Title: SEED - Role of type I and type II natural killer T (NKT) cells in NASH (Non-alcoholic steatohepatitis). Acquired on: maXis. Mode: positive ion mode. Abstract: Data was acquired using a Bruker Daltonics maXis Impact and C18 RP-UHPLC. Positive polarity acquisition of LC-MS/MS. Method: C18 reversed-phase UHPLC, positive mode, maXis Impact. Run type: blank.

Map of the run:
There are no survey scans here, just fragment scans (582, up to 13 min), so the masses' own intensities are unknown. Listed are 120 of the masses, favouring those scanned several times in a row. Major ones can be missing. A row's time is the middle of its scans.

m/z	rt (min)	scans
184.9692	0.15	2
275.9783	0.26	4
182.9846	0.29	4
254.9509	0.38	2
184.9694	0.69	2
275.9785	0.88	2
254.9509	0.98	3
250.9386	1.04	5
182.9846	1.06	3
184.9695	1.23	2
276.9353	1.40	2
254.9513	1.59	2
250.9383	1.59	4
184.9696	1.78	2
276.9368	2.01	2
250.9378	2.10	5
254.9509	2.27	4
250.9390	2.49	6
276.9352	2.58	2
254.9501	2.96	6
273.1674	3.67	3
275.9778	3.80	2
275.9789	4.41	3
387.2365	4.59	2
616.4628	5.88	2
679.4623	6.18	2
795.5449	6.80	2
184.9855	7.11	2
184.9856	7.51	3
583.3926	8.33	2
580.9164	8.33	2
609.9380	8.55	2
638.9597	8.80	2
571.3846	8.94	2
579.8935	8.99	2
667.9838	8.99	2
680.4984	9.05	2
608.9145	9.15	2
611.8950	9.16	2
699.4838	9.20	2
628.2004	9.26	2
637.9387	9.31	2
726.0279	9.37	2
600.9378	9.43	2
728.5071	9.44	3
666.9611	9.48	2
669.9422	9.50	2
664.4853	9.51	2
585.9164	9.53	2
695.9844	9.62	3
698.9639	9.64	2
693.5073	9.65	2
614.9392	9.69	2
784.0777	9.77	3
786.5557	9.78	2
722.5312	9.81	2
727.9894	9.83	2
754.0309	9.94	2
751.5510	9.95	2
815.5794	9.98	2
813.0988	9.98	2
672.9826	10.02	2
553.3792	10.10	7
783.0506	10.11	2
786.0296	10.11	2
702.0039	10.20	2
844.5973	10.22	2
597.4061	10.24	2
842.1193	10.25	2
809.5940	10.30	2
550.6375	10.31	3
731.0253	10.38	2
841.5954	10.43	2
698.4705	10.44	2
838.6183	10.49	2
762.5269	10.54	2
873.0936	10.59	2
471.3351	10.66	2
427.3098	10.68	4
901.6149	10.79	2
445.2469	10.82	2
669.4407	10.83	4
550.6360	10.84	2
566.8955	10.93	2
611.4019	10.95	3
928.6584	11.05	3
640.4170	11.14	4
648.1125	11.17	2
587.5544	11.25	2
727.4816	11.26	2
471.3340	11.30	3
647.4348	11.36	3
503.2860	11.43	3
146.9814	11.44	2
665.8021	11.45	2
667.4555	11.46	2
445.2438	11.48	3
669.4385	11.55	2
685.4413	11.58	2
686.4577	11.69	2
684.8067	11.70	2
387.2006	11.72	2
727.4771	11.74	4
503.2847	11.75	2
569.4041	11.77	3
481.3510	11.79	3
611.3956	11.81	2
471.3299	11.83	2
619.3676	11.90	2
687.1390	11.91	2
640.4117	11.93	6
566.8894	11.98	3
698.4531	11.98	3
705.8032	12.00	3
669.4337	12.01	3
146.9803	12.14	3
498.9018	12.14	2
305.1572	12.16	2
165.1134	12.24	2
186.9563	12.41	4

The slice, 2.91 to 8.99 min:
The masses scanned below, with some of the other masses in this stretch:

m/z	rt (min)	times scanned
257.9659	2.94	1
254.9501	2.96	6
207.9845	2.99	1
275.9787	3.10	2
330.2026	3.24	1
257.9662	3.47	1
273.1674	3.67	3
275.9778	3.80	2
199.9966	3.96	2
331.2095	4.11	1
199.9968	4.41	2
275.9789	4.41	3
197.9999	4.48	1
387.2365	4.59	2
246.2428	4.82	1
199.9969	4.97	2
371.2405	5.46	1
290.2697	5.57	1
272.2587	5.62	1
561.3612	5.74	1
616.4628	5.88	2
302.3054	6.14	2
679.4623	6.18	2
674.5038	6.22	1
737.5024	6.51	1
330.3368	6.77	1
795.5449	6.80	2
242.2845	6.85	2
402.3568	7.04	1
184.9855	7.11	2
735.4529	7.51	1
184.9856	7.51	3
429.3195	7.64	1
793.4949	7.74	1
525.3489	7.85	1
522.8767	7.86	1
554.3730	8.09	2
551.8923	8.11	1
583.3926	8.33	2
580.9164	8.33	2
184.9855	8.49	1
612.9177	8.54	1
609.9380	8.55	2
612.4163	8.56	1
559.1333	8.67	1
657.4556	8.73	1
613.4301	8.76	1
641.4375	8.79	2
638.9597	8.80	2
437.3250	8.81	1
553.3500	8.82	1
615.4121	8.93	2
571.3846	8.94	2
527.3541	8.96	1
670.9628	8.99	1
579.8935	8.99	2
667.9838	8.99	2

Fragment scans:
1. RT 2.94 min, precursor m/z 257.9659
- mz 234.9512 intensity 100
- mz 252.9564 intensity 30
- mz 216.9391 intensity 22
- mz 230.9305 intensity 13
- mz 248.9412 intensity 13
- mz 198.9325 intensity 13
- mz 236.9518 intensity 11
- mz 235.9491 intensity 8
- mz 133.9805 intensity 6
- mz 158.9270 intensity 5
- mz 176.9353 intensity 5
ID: Reads as inorganic or metal-containing ion. (p = 0.80)

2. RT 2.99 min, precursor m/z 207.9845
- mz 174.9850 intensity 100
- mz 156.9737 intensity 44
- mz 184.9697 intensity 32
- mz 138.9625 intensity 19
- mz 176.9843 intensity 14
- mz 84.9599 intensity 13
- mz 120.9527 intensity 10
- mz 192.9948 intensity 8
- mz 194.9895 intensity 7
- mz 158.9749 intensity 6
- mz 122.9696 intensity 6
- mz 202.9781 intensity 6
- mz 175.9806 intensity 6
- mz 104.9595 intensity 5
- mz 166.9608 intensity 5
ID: Reads as inorganic or metal-containing ion. (p = 0.80)

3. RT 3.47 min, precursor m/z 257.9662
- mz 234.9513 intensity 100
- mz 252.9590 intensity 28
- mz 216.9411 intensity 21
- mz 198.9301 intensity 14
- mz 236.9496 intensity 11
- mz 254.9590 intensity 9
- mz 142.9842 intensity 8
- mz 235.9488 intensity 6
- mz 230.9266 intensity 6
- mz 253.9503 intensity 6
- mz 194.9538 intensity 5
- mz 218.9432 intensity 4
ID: Reads as inorganic or metal-containing ion. (p = 0.80)

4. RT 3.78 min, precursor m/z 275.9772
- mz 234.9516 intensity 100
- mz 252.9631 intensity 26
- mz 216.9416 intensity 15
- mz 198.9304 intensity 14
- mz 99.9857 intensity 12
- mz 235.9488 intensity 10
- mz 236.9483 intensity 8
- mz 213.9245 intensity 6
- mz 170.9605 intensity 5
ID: Reads as inorganic or metal-containing ion. (p = 0.80)

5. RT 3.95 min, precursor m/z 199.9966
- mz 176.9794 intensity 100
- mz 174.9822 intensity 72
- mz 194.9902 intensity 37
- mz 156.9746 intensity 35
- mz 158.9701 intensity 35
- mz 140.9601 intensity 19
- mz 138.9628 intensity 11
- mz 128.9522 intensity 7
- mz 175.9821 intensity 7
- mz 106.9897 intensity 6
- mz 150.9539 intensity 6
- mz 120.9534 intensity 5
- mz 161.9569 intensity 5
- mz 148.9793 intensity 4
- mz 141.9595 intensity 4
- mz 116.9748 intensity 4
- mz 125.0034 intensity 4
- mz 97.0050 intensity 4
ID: Reads as inorganic or metal-containing ion. (p = 0.80)

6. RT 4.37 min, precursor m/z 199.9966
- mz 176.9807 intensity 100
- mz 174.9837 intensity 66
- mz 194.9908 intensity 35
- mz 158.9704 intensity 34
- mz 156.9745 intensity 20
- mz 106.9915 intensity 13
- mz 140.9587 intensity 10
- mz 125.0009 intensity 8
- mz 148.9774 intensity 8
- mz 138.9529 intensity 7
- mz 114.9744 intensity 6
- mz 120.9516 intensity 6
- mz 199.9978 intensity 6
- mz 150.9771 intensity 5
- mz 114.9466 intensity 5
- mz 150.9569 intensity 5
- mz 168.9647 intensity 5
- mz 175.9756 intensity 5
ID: Reads as inorganic or metal-containing ion. (p = 0.80)

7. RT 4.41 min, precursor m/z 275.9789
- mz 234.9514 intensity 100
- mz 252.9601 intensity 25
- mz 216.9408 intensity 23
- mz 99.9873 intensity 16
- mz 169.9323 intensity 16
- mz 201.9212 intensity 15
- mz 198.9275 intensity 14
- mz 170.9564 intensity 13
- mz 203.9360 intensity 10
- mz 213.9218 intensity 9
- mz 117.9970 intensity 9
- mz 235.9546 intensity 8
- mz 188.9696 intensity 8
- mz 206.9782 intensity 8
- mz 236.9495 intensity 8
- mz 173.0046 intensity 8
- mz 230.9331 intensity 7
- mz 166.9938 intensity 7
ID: Reads as inorganic or metal-containing ion. This scan alone may not settle the call. (p = 0.78)

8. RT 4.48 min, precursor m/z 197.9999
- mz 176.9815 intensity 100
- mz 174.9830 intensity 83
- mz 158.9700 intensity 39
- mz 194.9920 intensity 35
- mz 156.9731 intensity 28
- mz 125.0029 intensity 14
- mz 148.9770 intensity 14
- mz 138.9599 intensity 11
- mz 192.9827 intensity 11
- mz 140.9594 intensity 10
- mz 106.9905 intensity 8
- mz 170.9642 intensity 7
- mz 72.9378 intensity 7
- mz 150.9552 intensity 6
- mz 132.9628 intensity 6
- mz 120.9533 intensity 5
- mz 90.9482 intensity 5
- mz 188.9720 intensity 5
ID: Reads as inorganic or metal-containing ion. (p = 0.80)

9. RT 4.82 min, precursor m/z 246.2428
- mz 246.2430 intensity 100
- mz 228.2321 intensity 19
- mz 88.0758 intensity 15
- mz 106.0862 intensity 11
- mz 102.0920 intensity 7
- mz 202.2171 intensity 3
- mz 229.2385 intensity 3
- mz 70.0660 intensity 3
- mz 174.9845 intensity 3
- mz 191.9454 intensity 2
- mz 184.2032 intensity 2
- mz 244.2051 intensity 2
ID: The ion is C14H32NO2+. (p = 1.00).
Assigned peaks:
- 246.2430 C14H32NO2+ precursor
- 228.2321 C14H30NO+ (loss of H2O)
- 202.2171 C12H28NO+ (loss of C2H4O)

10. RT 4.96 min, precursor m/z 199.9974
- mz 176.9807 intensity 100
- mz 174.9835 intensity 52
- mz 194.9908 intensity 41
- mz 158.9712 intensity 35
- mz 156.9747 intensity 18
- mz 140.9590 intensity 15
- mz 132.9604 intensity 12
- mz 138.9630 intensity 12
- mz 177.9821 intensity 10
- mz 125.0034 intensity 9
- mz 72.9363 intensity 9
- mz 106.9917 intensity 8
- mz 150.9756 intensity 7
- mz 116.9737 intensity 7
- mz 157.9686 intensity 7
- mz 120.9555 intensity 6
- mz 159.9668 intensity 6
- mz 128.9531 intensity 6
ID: Reads as inorganic or metal-containing ion. (p = 0.80)

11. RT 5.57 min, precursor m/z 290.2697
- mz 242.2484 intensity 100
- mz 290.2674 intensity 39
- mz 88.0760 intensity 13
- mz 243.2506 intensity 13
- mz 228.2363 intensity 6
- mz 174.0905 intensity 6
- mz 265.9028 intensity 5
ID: C16H36NO3+; most likely C16H35NO3 as [M+H]+. No structure assigned. (p = 0.80). Likely class: Organonitrogen compounds.
Assigned peaks:
- 290.2674 C16H36NO3+ precursor
- 242.2484 C15H32NO+ (loss of CH4O2)
- 88.0760 C4H10NO+
Structure candidates for C16H35NO3 [M+H]+, most likely first:
- 46% N,N-bis(2-hydroxyethyl)dodecan-1-amine oxide, CCCCCCCCCCCC[N+]([O-])(CCO)CCO
- 54% something else

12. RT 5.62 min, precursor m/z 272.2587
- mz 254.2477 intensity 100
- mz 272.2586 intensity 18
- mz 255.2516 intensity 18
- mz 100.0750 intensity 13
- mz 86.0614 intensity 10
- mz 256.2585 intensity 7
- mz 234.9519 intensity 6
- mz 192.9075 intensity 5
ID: C16H34NO2+; most likely C16H33NO2 as [M+H]+. No structure assigned. (p = 0.80).
Assigned peaks:
- 272.2586 C16H34NO2+ precursor
- 254.2477 C16H32NO+ (loss of H2O)
- 100.0750 C5H10NO+
Structure candidates for C16H33NO2 [M+H]+, most likely first:
- 11% CCCCCCCCCCCCN1CCOC(O)C1 (in silico)
- 89% something else

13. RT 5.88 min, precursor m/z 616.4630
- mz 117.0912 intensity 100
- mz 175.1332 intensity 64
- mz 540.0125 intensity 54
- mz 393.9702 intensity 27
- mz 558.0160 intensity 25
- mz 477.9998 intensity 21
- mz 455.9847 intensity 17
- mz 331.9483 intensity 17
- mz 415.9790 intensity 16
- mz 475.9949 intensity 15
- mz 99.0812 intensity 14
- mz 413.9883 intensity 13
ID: Tentatively PPG (10), CC(O)COC(C)COC(C)COC(C)COC(C)COC(C)COC(C)COC(C)COC(C)COC(C)CO (C30H62O11, [M+NH4]+). Some main peaks are unassigned, so the spectrum may be mixed.

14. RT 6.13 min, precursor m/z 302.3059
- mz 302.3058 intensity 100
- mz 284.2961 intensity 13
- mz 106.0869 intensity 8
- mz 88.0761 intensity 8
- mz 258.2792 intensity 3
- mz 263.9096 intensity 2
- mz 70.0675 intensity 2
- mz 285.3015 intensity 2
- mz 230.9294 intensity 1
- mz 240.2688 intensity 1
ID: The ion is C18H40NO2+. (p = 1.00).
Assigned peaks:
- 302.3058 C18H40NO2+ precursor
- 284.2961 C18H38NO+ (loss of H2O)
- 258.2792 C16H36NO+ (loss of C2H4O)
- 240.2688 C16H34N+ (loss of C2H6O2)

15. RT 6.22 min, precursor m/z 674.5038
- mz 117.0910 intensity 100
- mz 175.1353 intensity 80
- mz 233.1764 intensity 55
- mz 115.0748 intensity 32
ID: The ion is C33H72NO12+. (p = 0.99). Likely class: Organooxygen compounds.
Assigned peaks:
- 233.1764 C12H25O4+
- 175.1353 C12H17N+•
- 117.0910 C6H13O2+
- 115.0748 C6H11O2+

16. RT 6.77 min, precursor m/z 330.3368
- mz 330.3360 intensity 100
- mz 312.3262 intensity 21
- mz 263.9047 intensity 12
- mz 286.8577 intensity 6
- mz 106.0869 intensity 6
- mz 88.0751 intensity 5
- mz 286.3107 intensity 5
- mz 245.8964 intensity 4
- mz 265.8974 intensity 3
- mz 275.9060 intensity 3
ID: The ion is C20H44NO2+. (p = 0.97).
Assigned peaks:
- 330.3360 C20H44NO2+ precursor
- 312.3262 C20H42NO+ (loss of H2O)
- 286.3107 C18H40NO+ (loss of C2H4O)
- 106.0869 C4H12NO2+
- 88.0751 C4H10NO+
Structure candidates for C20H40O2 [M+NH4]+, most likely first:
- 14% eicosanoate, CCCCCCCCCCCCCCCCCCCC(=O)O
- 86% something else

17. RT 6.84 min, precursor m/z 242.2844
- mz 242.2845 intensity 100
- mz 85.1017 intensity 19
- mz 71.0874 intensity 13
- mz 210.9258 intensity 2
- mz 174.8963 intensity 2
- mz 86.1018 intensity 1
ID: The ion is C16H36N+. (p = 1.00).
Assigned peaks:
- 242.2845 C16H36N+ precursor
- 85.1017 C6H13+

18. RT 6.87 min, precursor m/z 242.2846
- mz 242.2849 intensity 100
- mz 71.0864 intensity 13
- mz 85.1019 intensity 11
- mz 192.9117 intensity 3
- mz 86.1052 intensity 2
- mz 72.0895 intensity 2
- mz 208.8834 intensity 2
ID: The ion is C16H36N+. (p = 1.00). Likely class: Organonitrogen compounds.
Assigned peaks:
- 242.2849 C16H36N+ precursor
- 85.1019 C6H13+
- 71.0864 C5H11+

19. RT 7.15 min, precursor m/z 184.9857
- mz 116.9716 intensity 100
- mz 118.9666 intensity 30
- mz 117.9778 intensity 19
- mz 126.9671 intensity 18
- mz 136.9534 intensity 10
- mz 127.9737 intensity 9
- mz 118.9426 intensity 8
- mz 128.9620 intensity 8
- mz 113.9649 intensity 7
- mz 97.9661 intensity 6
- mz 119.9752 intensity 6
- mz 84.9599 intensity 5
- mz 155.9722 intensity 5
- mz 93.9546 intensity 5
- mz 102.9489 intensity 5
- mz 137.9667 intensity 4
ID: Reads as inorganic or metal-containing ion. (p = 0.80)

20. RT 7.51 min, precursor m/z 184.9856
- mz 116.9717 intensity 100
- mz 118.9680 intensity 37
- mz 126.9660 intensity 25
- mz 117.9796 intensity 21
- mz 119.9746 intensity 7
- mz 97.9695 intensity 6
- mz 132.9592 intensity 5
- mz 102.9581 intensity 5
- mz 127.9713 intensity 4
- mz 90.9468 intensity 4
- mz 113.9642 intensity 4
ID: Reads as inorganic or metal-containing ion. (p = 0.80)

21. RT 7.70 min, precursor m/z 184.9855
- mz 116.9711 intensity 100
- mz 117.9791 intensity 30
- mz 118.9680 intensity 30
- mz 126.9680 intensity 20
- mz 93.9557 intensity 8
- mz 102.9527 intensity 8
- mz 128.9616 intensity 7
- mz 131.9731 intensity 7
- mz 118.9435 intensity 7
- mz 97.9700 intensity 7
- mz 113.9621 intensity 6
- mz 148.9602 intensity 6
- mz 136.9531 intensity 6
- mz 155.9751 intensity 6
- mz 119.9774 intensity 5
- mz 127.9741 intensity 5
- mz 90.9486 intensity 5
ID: Reads as inorganic or metal-containing ion. (p = 0.80)

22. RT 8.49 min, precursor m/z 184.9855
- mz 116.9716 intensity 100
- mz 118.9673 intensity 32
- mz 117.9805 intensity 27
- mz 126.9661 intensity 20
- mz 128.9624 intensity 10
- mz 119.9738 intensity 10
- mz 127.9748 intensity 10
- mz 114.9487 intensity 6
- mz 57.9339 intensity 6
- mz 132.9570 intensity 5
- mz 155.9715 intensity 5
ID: Reads as inorganic or metal-containing ion. (p = 0.80)

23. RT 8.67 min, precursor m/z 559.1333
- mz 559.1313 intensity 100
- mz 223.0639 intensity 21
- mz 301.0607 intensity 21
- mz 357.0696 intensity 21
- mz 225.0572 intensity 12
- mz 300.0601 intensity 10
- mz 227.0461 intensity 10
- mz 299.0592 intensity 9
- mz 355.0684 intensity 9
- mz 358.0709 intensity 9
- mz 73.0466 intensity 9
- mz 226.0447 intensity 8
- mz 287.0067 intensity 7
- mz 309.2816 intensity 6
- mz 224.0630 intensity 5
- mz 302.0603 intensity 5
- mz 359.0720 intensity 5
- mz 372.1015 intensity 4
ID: Reads as siloxane background ion. This scan alone may not settle the call. (p = 0.93)

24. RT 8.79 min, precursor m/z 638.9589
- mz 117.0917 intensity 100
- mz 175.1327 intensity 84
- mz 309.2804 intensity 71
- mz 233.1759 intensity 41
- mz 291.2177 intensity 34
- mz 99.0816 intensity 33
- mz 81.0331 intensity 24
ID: No annotation.

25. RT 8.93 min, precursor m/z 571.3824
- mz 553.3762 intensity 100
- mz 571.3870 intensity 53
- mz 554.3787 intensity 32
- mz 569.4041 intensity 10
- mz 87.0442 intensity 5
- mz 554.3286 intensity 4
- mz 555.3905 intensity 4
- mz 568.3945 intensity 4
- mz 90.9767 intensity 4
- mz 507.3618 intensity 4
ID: Tentative formulas, best first: C31H55O9+ 0.22.

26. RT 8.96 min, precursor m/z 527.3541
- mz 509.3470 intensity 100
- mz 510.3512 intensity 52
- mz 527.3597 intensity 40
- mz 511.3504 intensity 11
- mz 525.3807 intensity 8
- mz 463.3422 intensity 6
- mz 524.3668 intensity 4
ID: Tentative formulas, best first: C27H52NaO8+ 0.73. If right, neutral C27H52O8, [M+Na]+. Under C27H52NaO8+: fragments: 509.3470 C27H50NaO7+, 463.3422 C26H48NaO5+.

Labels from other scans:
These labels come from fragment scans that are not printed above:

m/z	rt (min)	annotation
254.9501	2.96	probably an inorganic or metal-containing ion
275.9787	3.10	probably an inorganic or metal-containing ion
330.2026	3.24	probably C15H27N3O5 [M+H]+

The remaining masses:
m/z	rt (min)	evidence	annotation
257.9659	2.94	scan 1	probably an inorganic or metal-containing ion
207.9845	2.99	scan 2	probably an inorganic or metal-containing ion
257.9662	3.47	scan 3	probably an inorganic or metal-containing ion
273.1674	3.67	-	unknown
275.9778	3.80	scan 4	probably an inorganic or metal-containing ion
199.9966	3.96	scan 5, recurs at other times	probably an inorganic or metal-containing ion (perhaps background, or a peak's tail)
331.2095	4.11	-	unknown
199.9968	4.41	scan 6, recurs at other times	probably an inorganic or metal-containing ion (perhaps background, or a peak's tail)
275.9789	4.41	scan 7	probably an inorganic or metal-containing ion
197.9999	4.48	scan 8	probably an inorganic or metal-containing ion
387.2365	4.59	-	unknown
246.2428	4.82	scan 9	C14H32NO2+
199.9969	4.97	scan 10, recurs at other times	probably an inorganic or metal-containing ion (perhaps background, or a peak's tail)
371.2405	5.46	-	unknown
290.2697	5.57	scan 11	probably C16H35NO3 [M+H]+
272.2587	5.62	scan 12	probably C16H33NO2 [M+H]+
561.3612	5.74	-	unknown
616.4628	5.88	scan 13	tentatively PPG (10), C30H62O11 [M+NH4]+ (the spectrum may be mixed), usually a lab contaminant
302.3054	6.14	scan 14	C18H40NO2+
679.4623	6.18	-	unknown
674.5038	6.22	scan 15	C33H72NO12+
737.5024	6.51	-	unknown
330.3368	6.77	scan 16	C20H44NO2+
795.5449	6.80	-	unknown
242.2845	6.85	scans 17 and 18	C16H36N+
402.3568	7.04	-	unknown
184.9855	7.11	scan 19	probably an inorganic or metal-containing ion
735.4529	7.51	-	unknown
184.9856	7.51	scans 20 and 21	probably an inorganic or metal-containing ion
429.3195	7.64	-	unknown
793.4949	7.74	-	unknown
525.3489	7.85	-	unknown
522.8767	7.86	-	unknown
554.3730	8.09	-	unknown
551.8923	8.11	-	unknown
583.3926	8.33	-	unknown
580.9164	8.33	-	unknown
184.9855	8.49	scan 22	probably an inorganic or metal-containing ion
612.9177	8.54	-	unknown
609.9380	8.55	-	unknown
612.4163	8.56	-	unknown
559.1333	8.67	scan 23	probably a siloxane background ion
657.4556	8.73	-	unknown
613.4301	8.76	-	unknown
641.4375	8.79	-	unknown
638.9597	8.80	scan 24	unknown
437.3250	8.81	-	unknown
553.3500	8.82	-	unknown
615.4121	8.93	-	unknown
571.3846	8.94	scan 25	unknown
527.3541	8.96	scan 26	unknown
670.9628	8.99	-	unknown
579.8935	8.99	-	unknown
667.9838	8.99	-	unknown